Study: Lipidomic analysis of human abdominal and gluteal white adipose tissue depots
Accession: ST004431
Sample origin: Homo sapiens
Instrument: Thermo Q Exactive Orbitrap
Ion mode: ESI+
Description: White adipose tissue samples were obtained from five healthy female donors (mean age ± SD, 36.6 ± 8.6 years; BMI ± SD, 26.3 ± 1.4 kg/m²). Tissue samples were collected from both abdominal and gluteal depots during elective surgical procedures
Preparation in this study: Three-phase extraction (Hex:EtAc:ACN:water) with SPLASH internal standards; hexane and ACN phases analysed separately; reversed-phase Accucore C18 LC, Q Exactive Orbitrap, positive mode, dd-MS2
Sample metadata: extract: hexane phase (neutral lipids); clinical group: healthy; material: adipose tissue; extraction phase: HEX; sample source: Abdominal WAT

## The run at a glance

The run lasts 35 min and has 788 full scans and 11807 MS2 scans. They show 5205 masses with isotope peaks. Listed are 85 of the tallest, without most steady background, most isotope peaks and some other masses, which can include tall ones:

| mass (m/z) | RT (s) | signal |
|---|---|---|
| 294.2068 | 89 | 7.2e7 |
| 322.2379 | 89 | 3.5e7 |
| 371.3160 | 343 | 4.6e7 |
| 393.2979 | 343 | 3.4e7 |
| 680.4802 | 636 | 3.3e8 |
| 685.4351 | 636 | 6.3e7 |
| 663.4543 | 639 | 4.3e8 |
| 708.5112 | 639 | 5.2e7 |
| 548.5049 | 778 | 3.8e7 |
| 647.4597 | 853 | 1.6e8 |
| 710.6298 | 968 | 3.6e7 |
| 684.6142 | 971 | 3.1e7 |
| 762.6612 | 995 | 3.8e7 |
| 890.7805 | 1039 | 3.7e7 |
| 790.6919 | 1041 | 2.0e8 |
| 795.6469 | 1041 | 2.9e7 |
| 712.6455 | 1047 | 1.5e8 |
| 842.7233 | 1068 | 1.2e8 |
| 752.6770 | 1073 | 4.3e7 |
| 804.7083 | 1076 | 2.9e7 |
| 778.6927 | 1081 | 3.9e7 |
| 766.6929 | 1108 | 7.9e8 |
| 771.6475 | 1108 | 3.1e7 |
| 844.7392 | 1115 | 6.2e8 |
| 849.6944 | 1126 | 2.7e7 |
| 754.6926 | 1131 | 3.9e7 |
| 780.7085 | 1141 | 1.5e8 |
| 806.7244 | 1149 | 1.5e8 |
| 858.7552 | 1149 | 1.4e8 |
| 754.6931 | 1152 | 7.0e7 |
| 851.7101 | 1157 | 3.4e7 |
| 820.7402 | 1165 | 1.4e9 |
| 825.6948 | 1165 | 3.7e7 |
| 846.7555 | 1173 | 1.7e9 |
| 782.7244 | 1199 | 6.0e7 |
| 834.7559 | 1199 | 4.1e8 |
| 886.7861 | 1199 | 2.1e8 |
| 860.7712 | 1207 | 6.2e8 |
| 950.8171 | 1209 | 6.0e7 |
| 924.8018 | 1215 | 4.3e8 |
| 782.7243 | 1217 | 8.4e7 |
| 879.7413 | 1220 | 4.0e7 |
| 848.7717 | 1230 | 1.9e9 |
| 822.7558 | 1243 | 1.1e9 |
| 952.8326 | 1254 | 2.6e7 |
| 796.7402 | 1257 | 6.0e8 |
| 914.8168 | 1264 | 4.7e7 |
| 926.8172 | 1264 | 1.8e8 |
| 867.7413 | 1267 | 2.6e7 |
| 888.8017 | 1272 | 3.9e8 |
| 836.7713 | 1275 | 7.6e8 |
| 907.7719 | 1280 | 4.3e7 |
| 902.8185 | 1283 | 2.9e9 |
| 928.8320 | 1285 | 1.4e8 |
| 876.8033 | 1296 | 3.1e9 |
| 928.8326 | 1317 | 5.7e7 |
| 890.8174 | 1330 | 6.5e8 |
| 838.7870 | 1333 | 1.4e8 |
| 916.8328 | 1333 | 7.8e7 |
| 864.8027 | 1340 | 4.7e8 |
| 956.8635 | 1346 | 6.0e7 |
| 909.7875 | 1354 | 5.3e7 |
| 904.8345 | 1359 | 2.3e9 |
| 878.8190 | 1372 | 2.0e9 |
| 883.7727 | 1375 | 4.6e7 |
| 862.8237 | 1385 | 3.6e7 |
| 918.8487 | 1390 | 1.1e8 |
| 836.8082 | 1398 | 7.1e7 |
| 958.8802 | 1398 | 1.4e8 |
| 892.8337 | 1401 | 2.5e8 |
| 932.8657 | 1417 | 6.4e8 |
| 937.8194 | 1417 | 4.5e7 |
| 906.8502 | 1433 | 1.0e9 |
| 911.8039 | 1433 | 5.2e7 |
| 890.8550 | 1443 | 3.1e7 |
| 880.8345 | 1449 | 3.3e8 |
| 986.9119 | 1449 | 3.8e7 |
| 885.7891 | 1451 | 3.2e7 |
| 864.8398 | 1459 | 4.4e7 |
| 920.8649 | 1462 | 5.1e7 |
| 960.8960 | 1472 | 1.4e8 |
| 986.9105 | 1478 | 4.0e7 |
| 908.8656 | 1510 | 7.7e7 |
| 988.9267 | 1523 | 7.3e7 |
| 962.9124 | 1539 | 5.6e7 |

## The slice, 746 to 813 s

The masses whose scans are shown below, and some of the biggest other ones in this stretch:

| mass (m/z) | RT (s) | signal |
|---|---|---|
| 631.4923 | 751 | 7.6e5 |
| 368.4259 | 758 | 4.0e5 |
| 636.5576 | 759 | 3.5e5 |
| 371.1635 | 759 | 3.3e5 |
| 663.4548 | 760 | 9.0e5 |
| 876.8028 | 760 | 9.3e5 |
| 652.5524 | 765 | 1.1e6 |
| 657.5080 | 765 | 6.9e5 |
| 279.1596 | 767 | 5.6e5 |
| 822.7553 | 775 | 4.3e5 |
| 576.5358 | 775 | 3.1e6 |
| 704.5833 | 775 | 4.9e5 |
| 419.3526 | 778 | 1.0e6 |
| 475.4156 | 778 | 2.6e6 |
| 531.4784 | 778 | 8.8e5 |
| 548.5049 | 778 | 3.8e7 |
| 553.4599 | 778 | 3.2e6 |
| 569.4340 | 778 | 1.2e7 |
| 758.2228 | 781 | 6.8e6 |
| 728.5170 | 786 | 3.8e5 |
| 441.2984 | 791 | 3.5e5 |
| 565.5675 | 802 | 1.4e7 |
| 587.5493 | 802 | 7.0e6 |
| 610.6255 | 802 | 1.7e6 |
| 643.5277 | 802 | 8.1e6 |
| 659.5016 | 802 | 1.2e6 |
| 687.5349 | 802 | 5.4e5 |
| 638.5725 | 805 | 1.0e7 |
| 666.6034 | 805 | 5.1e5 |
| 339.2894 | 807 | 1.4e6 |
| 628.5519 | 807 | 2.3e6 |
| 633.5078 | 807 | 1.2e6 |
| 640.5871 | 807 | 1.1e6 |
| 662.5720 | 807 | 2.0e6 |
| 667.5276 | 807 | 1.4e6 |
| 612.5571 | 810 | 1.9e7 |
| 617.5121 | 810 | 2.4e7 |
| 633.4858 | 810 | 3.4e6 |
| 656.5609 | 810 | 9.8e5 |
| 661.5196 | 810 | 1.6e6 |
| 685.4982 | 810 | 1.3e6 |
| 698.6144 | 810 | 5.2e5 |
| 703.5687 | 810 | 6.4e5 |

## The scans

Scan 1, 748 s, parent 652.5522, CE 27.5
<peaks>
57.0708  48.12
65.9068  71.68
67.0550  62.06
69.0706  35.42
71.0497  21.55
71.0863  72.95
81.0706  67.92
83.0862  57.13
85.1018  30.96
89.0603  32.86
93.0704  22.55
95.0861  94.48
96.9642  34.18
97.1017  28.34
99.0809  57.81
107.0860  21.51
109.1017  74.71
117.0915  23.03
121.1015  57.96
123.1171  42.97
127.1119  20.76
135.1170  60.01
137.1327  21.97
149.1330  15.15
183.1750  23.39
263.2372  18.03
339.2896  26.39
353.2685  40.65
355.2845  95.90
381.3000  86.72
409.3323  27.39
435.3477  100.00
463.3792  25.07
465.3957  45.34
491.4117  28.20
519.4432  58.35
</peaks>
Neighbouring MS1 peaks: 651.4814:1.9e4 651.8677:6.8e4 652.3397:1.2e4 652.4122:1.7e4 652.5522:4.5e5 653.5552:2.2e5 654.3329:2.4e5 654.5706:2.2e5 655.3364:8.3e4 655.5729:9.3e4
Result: Level 3: TG 36:2 | C39H70O6 | [M+NH4]+.
Fragment ions:
- 519.4432 C33H59O4+
- 491.4117 C31H55O4+
- 465.3957 C29H53O4+
- 463.3792 C29H51O4+
- 435.3477 C27H47O4+
- 409.3323 C25H45O4+
- 263.2372 C18H31O+
- 183.1750 C12H23O+
- 149.1330 C11H17+
- 137.1327 C10H17+
- 127.1119 C8H15O+
- 117.0915 C6H13O2+
- 109.1017 C8H13+
- 107.0860 C8H11+
- 99.0809 C6H11O+
- 97.1017 C7H13+
- 95.0861 C7H11+
- 93.0704 C7H9+
- 85.1018 C6H13+
- 83.0862 C6H11+
- 81.0706 C6H9+
- 71.0863 C5H11+
- 71.0497 C4H7O+
- 69.0706 C5H9+
- 67.0550 C5H7+
- 57.0708 C4H9+

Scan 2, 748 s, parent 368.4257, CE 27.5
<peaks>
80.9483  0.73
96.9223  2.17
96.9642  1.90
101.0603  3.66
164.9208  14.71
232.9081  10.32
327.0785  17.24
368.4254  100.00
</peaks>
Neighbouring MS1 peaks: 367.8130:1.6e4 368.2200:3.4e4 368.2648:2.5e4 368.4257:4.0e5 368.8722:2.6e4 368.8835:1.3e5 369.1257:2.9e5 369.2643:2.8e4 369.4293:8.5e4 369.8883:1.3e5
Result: Best ion formula, uncertain: C25H54N+.

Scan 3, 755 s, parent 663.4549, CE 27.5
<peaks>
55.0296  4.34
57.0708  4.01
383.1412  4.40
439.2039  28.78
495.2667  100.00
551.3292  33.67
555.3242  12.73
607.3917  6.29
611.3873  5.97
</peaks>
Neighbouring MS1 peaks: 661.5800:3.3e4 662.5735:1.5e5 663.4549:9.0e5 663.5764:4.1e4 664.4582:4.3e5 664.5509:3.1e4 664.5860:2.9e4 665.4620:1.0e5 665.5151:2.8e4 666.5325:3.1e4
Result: C42H63O4P, seen as [M+H]+. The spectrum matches Tris(2,4-di-tert-butylphenyl)phosphate, CC(C)(C)c1cc(C(C)(C)C)ccc1OP(=O)(Oc1ccc(C(C)(C)C)cc1C(C)(C)C)Oc1ccc(C(C)(C)C)cc1C(C)(C)C (MSI level 2).
Fragment ions:
- 607.3917 C38H56O4P+
- 551.3292 C34H48O4P+
- 495.2667 C30H40O4P+
- 439.2039 C26H32O4P+
- 383.1412 C22H24O4P+

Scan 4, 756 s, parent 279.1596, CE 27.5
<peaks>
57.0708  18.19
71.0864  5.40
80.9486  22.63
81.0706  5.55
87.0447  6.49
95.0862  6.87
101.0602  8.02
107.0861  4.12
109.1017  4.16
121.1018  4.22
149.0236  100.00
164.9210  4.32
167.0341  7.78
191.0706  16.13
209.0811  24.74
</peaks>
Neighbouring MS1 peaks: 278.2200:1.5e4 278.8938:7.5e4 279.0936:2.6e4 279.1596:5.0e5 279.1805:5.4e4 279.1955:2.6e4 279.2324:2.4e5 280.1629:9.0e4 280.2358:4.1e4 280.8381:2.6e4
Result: C16H23O4+; most likely C16H22O4 as [M+H]+. No structure assigned. Confidence 0.96.
Fragment ions:
- 209.0811 C11H13O4+
- 191.0706 C11H11O3+
- 167.0341 C8H7O4+
- 149.0236 C8H5O3+
- 109.1017 C8H13+
- 107.0861 C8H11+
- 101.0602 C5H9O2+
- 95.0862 C7H11+
- 87.0447 C4H7O2+
- 81.0706 C6H9+
- 71.0864 C5H11+
- 57.0708 C4H9+
Ranked candidates for C16H22O4 [M+H]+:
- 2-O-pentan-2-yl 1-O-propyl benzene-1,2-dicarboxylate, CCCOC(=O)c1ccccc1C(=O)OC(C)CCC, p=6%
- Dibutyl phthalate, CCCCOC(=O)c1ccccc1C(=O)OCCCC, p=4%
- Diisobutyl phthalate, CC(C)COC(=O)c1ccccc1C(=O)OCC(C)C, p=3%
- other, p=87%

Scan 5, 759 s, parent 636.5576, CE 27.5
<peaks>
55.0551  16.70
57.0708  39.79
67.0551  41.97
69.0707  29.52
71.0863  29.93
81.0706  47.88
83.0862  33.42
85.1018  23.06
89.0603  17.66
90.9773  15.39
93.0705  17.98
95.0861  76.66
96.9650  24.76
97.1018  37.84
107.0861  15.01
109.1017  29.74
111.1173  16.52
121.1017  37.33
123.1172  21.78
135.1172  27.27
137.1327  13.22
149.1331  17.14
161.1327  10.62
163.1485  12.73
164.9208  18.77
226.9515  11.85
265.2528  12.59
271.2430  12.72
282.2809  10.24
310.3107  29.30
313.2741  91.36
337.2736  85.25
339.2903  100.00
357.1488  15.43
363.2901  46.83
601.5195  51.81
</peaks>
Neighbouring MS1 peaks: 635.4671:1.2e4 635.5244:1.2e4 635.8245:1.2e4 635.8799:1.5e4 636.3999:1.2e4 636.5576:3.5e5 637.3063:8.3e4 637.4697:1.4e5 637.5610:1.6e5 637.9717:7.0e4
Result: Lipid: DG 36:3 (C39H70O5, [M+NH4]+). Only the total of carbons and double bonds is known.
Fragment ions:
- 363.2901 C23H39O3+
- 339.2903 C21H39O3+
- 313.2741 C19H37O3+
- 282.2809 C18H36NO+
- 271.2430 C20H31+
- 163.1485 C12H19+
- 161.1327 C12H17+
- 149.1331 C11H17+
- 137.1327 C10H17+
- 111.1173 C8H15+
- 109.1017 C8H13+
- 107.0861 C8H11+
- 97.1018 C7H13+
- 95.0861 C7H11+
- 93.0705 C7H9+
- 85.1018 C6H13+
- 83.0862 C6H11+
- 81.0706 C6H9+
- 71.0863 C5H11+
- 69.0707 C5H9+
- 67.0551 C5H7+
- 57.0708 C4H9+
- 55.0551 C4H7+

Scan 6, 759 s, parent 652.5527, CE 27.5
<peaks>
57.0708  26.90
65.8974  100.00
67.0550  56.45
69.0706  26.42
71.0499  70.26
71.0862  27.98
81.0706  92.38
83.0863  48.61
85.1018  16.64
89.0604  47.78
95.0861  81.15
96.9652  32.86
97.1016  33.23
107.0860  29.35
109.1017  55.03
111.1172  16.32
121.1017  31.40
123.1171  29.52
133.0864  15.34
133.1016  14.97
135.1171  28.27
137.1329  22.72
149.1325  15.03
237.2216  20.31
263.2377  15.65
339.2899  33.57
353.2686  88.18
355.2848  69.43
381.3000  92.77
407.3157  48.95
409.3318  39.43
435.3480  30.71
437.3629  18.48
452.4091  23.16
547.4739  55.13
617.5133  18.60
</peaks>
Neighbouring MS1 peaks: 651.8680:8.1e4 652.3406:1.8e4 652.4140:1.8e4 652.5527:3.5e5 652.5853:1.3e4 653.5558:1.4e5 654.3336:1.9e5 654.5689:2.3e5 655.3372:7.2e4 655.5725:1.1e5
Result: Lipid: TG 36:2 (C39H70O6, [M+NH4]+). Sum composition; the individual chains are not resolved.
Fragment ions:
- 547.4739 C35H63O4+
- 435.3480 C27H47O4+
- 409.3318 C25H45O4+
- 355.2848 C21H39O4+
- 339.2899 C21H39O3+
- 263.2377 C18H31O+
- 237.2216 C16H29O+
- 149.1325 C11H17+
- 137.1329 C10H17+
- 133.1016 C10H13+
- 111.1172 C8H15+
- 109.1017 C8H13+
- 107.0860 C8H11+
- 97.1016 C7H13+
- 95.0861 C7H11+
- 85.1018 C6H13+
- 83.0863 C6H11+
- 81.0706 C6H9+
- 71.0862 C5H11+
- 71.0499 C4H7O+
- 69.0706 C5H9+
- 67.0550 C5H7+
- 57.0708 C4H9+

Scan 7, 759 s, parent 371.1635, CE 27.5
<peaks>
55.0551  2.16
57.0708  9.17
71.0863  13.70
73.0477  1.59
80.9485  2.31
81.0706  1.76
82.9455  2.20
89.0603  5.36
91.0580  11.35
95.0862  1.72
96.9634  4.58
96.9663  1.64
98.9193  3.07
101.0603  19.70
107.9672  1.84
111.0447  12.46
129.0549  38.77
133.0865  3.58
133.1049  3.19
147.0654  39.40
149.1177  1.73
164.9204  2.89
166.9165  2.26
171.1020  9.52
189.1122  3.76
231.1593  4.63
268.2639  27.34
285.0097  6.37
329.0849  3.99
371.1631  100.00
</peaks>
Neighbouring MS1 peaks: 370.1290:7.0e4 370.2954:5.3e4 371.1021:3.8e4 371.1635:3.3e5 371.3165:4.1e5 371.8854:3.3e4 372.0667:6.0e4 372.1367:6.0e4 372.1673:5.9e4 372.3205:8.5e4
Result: Low-mass fragments fit 133.0865 C6H13O3+, 129.0549 C6H9O3+, 111.0447 C6H7O2+, 101.0603 C5H9O2+, 89.0603 C4H9O2+, 71.0863 C5H11+, 57.0708 C4H9+, 55.0551 C4H7+. The spectrum may be mixed.

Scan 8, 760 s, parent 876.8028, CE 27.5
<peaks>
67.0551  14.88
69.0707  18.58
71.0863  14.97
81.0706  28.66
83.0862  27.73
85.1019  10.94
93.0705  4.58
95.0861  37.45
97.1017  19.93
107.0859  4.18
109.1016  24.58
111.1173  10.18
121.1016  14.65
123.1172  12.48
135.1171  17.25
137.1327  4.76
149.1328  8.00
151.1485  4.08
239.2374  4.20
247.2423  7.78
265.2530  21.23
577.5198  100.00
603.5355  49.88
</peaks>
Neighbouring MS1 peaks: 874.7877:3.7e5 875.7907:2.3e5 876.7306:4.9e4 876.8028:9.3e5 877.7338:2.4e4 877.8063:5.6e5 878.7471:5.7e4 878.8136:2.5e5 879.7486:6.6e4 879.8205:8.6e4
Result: Level 3: TG 52:2 | C55H102O6 | [M+NH4]+.
Fragment ions:
- 603.5355 C39H71O4+
- 577.5198 C37H69O4+
- 265.2530 C18H33O+
- 247.2423 C18H31+
- 239.2374 C16H31O+
- 151.1485 C11H19+
- 149.1328 C11H17+
- 137.1327 C10H17+
- 111.1173 C8H15+
- 109.1016 C8H13+
- 107.0859 C8H11+
- 97.1017 C7H13+
- 95.0861 C7H11+
- 93.0705 C7H9+
- 85.1019 C6H13+
- 83.0862 C6H11+
- 81.0706 C6H9+
- 71.0863 C5H11+
- 69.0707 C5H9+
- 67.0551 C5H7+

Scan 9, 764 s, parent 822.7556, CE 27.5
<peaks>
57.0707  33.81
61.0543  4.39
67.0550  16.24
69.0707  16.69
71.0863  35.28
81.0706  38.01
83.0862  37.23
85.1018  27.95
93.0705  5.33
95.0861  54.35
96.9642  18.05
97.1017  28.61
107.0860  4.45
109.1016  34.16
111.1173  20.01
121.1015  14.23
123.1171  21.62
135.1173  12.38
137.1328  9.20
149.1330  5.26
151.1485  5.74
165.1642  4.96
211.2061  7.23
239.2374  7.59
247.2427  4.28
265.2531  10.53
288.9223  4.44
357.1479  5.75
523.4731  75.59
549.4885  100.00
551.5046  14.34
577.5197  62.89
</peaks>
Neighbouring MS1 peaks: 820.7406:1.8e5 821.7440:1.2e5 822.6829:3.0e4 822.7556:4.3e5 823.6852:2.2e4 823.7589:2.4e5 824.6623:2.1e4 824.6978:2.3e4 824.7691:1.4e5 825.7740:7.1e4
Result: triacylglycerol; TG 48:1; C51H96O6; [M+NH4]+.
Fragment ions:
- 577.5197 C37H69O4+
- 551.5046 C35H67O4+
- 549.4885 C35H65O4+
- 523.4731 C33H63O4+
- 265.2531 C18H33O+
- 247.2427 C18H31+
- 239.2374 C16H31O+
- 211.2061 C14H27O+
- 165.1642 C12H21+
- 151.1485 C11H19+
- 149.1330 C11H17+
- 137.1328 C10H17+
- 111.1173 C8H15+
- 109.1016 C8H13+
- 107.0860 C8H11+
- 97.1017 C7H13+
- 95.0861 C7H11+
- 93.0705 C7H9+
- 85.1018 C6H13+
- 83.0862 C6H11+
- 81.0706 C6H9+
- 71.0863 C5H11+
- 69.0707 C5H9+
- 67.0550 C5H7+
- 57.0707 C4H9+

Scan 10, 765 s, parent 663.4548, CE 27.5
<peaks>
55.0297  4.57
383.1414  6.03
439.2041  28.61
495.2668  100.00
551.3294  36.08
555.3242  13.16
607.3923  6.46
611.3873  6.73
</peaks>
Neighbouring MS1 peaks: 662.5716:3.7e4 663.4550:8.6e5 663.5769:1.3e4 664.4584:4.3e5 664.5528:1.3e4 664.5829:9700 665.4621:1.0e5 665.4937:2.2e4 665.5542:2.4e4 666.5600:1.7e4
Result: Putatively Tris(2,4-di-tert-butylphenyl)phosphate (C42H63O4P, [M+H]+): c1(OP(=O)(Oc2ccc(C(C)(C)C)cc2C(C)(C)C)Oc2ccc(C(C)(C)C)cc2C(C)(C)C)ccc(C(C)(C)C)cc1C(C)(C)C.
Fragment ions:
- 607.3923 C38H56O4P+
- 551.3294 C34H48O4P+
- 495.2668 C30H40O4P+
- 439.2041 C26H32O4P+
- 383.1414 C22H24O4P+

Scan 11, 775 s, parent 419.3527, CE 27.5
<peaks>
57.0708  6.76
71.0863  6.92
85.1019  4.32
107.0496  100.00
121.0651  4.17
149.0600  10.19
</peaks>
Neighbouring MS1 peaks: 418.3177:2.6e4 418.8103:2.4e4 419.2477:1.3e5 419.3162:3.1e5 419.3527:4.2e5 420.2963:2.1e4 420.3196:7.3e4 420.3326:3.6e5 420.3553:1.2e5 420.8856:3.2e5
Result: C27H47O3+; most likely C27H46O3 as [M+H]+. No structure assigned. Confidence 0.97. The spectrum may be mixed.
Fragment ions:
- 149.0600 C9H9O2+
- 121.0651 C8H9O+
- 107.0496 C7H7O+
- 85.1019 C6H13+
- 71.0863 C5H11+
- 57.0708 C4H9+
Ranked candidates for C27H46O3 [M+H]+:
- octadecyl 3-(4-hydroxyphenyl)propanoate, CCCCCCCCCCCCCCCCCCOC(=O)CCc1ccc(O)cc1, p=29%
- other, p=71%

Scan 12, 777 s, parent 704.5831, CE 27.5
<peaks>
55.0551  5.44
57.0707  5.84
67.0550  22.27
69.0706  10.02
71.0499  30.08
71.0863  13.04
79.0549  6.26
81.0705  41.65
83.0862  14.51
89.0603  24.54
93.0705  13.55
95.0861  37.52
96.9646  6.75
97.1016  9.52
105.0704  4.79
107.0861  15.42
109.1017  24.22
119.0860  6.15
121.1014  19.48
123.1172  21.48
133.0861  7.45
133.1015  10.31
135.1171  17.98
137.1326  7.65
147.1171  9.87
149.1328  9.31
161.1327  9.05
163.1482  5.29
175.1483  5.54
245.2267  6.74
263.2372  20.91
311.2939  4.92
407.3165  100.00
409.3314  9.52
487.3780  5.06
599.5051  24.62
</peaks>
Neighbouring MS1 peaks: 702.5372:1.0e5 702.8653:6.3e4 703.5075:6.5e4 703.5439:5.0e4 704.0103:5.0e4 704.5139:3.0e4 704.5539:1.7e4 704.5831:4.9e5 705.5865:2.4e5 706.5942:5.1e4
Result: Best ion formula, uncertain: C43H78NO6+.
Fragment ions:
- 599.5051 C39H67O4+
- 407.3165 C25H43O4+
- 263.2372 C18H31O+
- 245.2267 C18H29+
- 175.1483 C13H19+
- 163.1482 C12H19+
- 161.1327 C12H17+
- 149.1328 C11H17+
- 147.1171 C11H15+
- 137.1326 C10H17+
- 133.1015 C10H13+
- 119.0860 C9H11+
- 109.1017 C8H13+
- 107.0861 C8H11+
- 105.0704 C8H9+
- 97.1016 C7H13+
- 95.0861 C7H11+
- 93.0705 C7H9+
- 83.0862 C6H11+
- 81.0705 C6H9+
- 79.0549 C6H7+
- 71.0863 C5H11+
- 71.0499 C4H7O+
- 69.0706 C5H9+
- 67.0550 C5H7+
- 57.0707 C4H9+
- 55.0551 C4H7+

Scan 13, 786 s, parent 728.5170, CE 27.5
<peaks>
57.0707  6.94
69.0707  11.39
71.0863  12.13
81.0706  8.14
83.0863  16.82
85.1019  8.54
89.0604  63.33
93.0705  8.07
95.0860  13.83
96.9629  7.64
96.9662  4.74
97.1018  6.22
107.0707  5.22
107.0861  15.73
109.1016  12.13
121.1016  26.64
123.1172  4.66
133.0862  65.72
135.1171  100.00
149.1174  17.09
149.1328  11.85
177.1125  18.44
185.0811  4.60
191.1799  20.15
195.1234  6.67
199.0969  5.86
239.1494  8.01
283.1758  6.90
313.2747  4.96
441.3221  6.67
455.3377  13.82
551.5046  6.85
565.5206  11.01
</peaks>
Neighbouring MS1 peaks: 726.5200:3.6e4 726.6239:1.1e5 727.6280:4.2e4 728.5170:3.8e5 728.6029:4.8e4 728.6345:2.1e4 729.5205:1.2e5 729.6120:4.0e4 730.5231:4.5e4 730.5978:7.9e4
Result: Best ion formula, uncertain: C36H74NO13+. This spectrum alone may not be enough to confirm it. Confidence 0.81.
Fragment ions:
- 551.5046 C35H67O4+
- 313.2747 C19H37O3+
- 283.1758 C12H27O7+
- 239.1494 C10H23O6+
- 199.0969 C10H15O4+
- 195.1234 C8H19O5+
- 191.1799 C14H23+
- 185.0811 C9H13O4+
- 177.1125 C8H17O4+
- 149.1328 C11H17+
- 149.1174 C7H17O3+
- 133.0862 C6H13O3+
- 109.1016 C8H13+
- 107.0861 C8H11+
- 107.0707 C4H11O3+
- 97.1018 C7H13+
- 95.0860 C7H11+
- 93.0705 C7H9+
- 89.0604 C4H9O2+
- 85.1019 C6H13+
- 83.0863 C6H11+
- 81.0706 C6H9+
- 71.0863 C5H11+
- 69.0707 C5H9+
- 57.0707 C4H9+
Ranked candidates for C36H70O13 [M+NH4]+:
- CCCCCCCCCC(=O)OCCOCCOCCOCCOCCOCCOCCOCCOCCOCCOC(=O)CCCCC, p=12%
- CCCCC(CC)C(=O)OCCOCCOCCOCCOCCOCCOCCOCCOCCOCCOC(=O)C(CC)CCCC, p=8%
- CCCCCCCC(=O)OCCOCCOCCOCCOCCOCCOCCOCCOCCOCCOC(=O)C(CC)CCCC, p=4%
- other, p=76%

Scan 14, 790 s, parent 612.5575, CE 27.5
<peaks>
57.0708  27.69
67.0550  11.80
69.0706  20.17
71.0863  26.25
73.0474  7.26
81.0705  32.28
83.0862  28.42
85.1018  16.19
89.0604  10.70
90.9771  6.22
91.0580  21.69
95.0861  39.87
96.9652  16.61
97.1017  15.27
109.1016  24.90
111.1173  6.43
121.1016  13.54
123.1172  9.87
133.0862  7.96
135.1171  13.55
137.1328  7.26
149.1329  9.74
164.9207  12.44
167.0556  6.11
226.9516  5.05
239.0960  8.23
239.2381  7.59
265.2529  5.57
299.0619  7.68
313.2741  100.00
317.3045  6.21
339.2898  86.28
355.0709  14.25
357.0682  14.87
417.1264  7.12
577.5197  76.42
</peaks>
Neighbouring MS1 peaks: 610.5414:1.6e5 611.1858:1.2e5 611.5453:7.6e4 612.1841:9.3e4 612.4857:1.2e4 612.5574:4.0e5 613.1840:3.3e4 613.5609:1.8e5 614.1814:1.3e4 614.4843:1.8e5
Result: Fragments are those of a diacylglycerol. Mass fits DG 16:0_18:1, C37H70O5, as [M+NH4]+.
Fragment ions:
- 577.5197 C37H69O4+
- 339.2898 C21H39O3+
- 313.2741 C19H37O3+
- 265.2529 C18H33O+
- 239.2381 C16H31O+
- 149.1329 C11H17+
- 137.1328 C10H17+
- 111.1173 C8H15+
- 109.1016 C8H13+
- 97.1017 C7H13+
- 95.0861 C7H11+
- 85.1018 C6H13+
- 83.0862 C6H11+
- 81.0705 C6H9+
- 71.0863 C5H11+
- 69.0706 C5H9+
- 67.0550 C5H7+
- 57.0708 C4H9+

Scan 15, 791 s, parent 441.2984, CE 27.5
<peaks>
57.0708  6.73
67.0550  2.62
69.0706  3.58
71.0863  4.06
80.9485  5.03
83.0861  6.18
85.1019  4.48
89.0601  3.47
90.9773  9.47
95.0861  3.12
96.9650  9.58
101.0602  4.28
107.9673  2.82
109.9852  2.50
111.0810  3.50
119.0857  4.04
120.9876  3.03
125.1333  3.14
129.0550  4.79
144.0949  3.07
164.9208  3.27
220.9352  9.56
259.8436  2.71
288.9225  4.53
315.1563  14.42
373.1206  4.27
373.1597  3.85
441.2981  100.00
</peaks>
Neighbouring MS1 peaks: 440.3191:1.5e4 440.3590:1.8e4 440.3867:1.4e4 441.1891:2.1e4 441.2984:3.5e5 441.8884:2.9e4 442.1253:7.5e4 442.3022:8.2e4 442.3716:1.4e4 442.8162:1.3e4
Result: Composition C26H42NaO4+; not identified further. This ion alone may not settle the call.

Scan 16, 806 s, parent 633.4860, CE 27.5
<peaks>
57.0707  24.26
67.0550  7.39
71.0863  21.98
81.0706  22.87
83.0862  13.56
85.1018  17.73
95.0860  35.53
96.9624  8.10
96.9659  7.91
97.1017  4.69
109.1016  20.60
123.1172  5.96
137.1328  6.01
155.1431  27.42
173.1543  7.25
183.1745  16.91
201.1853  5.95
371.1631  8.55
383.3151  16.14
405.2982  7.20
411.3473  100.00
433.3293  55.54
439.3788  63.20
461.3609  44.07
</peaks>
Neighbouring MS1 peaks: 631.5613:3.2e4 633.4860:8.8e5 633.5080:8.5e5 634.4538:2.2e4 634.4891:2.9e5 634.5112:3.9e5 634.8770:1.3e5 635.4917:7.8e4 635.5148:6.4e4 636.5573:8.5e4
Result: This mass peaks at the same time as that of scan 14, and together they fit one molecule, C37H70O5, as [M+NH4]+ there and [M+K]+ here. The ion is then C37H70KO5+.
Fragment ions:
- 439.3788 C27H51O4+
- 411.3473 C25H47O4+
- 201.1853 C12H25O2+
- 183.1745 C12H23O+
- 173.1543 C10H21O2+
- 155.1431 C10H19O+
- 137.1328 C10H17+
- 109.1016 C8H13+
- 97.1017 C7H13+
- 95.0860 C7H11+
- 85.1018 C6H13+
- 83.0862 C6H11+
- 81.0706 C6H9+
- 71.0863 C5H11+
- 67.0550 C5H7+
- 57.0707 C4H9+

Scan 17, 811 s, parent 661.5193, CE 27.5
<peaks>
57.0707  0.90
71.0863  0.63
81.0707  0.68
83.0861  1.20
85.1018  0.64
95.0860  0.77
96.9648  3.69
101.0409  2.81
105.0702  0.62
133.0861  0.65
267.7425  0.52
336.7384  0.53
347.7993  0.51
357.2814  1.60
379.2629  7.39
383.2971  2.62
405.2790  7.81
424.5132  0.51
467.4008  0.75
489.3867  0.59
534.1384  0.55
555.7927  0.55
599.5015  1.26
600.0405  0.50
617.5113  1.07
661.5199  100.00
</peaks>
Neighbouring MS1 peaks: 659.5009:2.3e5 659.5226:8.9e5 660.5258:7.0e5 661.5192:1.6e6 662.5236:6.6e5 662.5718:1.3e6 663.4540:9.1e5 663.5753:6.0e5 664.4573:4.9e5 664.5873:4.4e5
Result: Low-mass fragments fit 105.0702 C8H9+, 95.0860 C7H11+, 85.1018 C6H13+, 83.0861 C6H11+, 81.0707 C6H9+, 71.0863 C5H11+, 57.0707 C4H9+.

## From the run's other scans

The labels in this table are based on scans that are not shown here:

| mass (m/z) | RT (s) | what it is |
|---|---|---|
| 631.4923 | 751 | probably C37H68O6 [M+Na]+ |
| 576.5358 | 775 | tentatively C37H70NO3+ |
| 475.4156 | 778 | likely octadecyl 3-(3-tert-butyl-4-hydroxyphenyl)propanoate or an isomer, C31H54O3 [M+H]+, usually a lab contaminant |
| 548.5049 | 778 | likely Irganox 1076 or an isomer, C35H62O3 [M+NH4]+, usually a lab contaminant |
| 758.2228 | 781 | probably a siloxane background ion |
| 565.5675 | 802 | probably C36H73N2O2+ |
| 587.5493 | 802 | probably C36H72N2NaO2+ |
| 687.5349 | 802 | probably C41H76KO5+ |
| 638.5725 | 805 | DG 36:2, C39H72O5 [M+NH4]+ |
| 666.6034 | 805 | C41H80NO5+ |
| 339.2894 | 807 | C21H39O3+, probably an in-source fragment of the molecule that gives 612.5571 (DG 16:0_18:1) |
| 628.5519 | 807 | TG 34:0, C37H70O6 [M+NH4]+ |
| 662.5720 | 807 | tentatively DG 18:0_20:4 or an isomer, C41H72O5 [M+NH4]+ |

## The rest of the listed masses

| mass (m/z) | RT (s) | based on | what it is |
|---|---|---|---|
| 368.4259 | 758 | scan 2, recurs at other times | tentatively C25H54N+ (perhaps background, or a peak's tail) |
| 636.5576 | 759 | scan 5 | DG 36:3, C39H70O5 [M+NH4]+ |
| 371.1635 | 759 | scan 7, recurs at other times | unknown (perhaps background, or a peak's tail) |
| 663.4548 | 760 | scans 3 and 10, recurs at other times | putatively Tris(2,4-di-tert-butylphenyl)phosphate, C42H63O4P [M+H]+, usually a lab contaminant (perhaps background, or a peak's tail) |
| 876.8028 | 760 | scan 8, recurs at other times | TG 52:2, C55H102O6 [M+NH4]+ (perhaps background, or a peak's tail) |
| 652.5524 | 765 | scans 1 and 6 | TG 36:2, C39H70O6 [M+NH4]+ |
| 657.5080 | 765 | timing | probably [M+Na]+ of the molecule that gives 652.5524 (TG 36:2) |
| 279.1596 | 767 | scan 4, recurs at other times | probably C16H22O4 [M+H]+ (perhaps background, or a peak's tail) |
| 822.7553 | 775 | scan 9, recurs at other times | TG 48:1, C51H96O6 [M+NH4]+ (perhaps background, or a peak's tail) |
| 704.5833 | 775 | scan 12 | tentatively C43H78NO6+ |
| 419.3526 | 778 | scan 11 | probably C27H46O3 [M+H]+ (the spectrum may be mixed) |
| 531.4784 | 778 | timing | probably [M+H]+ of the molecule that gives 548.5049 (likely Irganox 1076 or an isomer), usually a lab contaminant |
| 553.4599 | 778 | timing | probably [M+Na]+ of the molecule that gives 548.5049 (likely Irganox 1076 or an isomer), usually a lab contaminant |
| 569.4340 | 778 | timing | probably [M+K]+ of the molecule that gives 548.5049 (likely Irganox 1076 or an isomer), usually a lab contaminant |
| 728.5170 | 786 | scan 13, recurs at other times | tentatively C36H74NO13+ (perhaps background, or a peak's tail) |
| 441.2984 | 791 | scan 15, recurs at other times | probably C26H42NaO4+ (perhaps background, or a peak's tail) |
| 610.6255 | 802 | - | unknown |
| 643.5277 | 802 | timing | probably [M+Na]+ of the molecule that gives 638.5725 (DG 36:2) |
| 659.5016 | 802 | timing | probably [M+K]+ of the molecule that gives 638.5725 (DG 36:2) |
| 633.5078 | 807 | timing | probably [M+Na]+ of the molecule that gives 628.5519 (TG 34:0) |
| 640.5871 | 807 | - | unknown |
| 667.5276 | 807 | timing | probably [M+Na]+ of the molecule that gives 662.5720 (tentatively DG 18:0_20:4 or an isomer) |
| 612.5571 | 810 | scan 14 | DG 16:0_18:1, C37H70O5 [M+NH4]+ |
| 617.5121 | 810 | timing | probably [M+Na]+ of the molecule that gives 612.5571 (DG 16:0_18:1) |
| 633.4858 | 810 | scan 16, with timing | probably [M+K]+ of the molecule that gives 612.5571 (DG 16:0_18:1) |
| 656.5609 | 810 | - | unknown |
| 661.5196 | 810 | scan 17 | unknown |
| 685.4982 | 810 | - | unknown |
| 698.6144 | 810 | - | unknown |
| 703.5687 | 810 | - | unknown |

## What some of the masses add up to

- At 765 s, 2 masses probably come from one molecule, TG 36:2 (C39H70O6): 652.5524 [M+NH4]+ and 657.5080 [M+Na]+.
- At 778 s, 4 masses probably come from one molecule, likely Irganox 1076 or an isomer (C35H62O3), usually a lab contaminant: 548.5049 [M+NH4]+, 531.4784 [M+H]+, 553.4599 [M+Na]+ and 569.4340 [M+K]+.
- At 805 s, 3 masses probably come from one molecule, DG 36:2 (C39H72O5): 638.5725 [M+NH4]+, 643.5277 [M+Na]+ and 659.5016 [M+K]+.
- At 807 s, 2 masses probably come from one molecule, TG 34:0 (C37H70O6): 628.5519 [M+NH4]+ and 633.5078 [M+Na]+.
- At 807 s, 2 masses probably come from one molecule, tentatively DG 18:0_20:4 or an isomer (C41H72O5): 662.5720 [M+NH4]+ and 667.5276 [M+Na]+.
- At 810 s, 4 masses probably come from one molecule, DG 16:0_18:1 (C37H70O5): 612.5571 [M+NH4]+, 617.5121 [M+Na]+, 633.4858 [M+K]+ and 339.2894 fragment.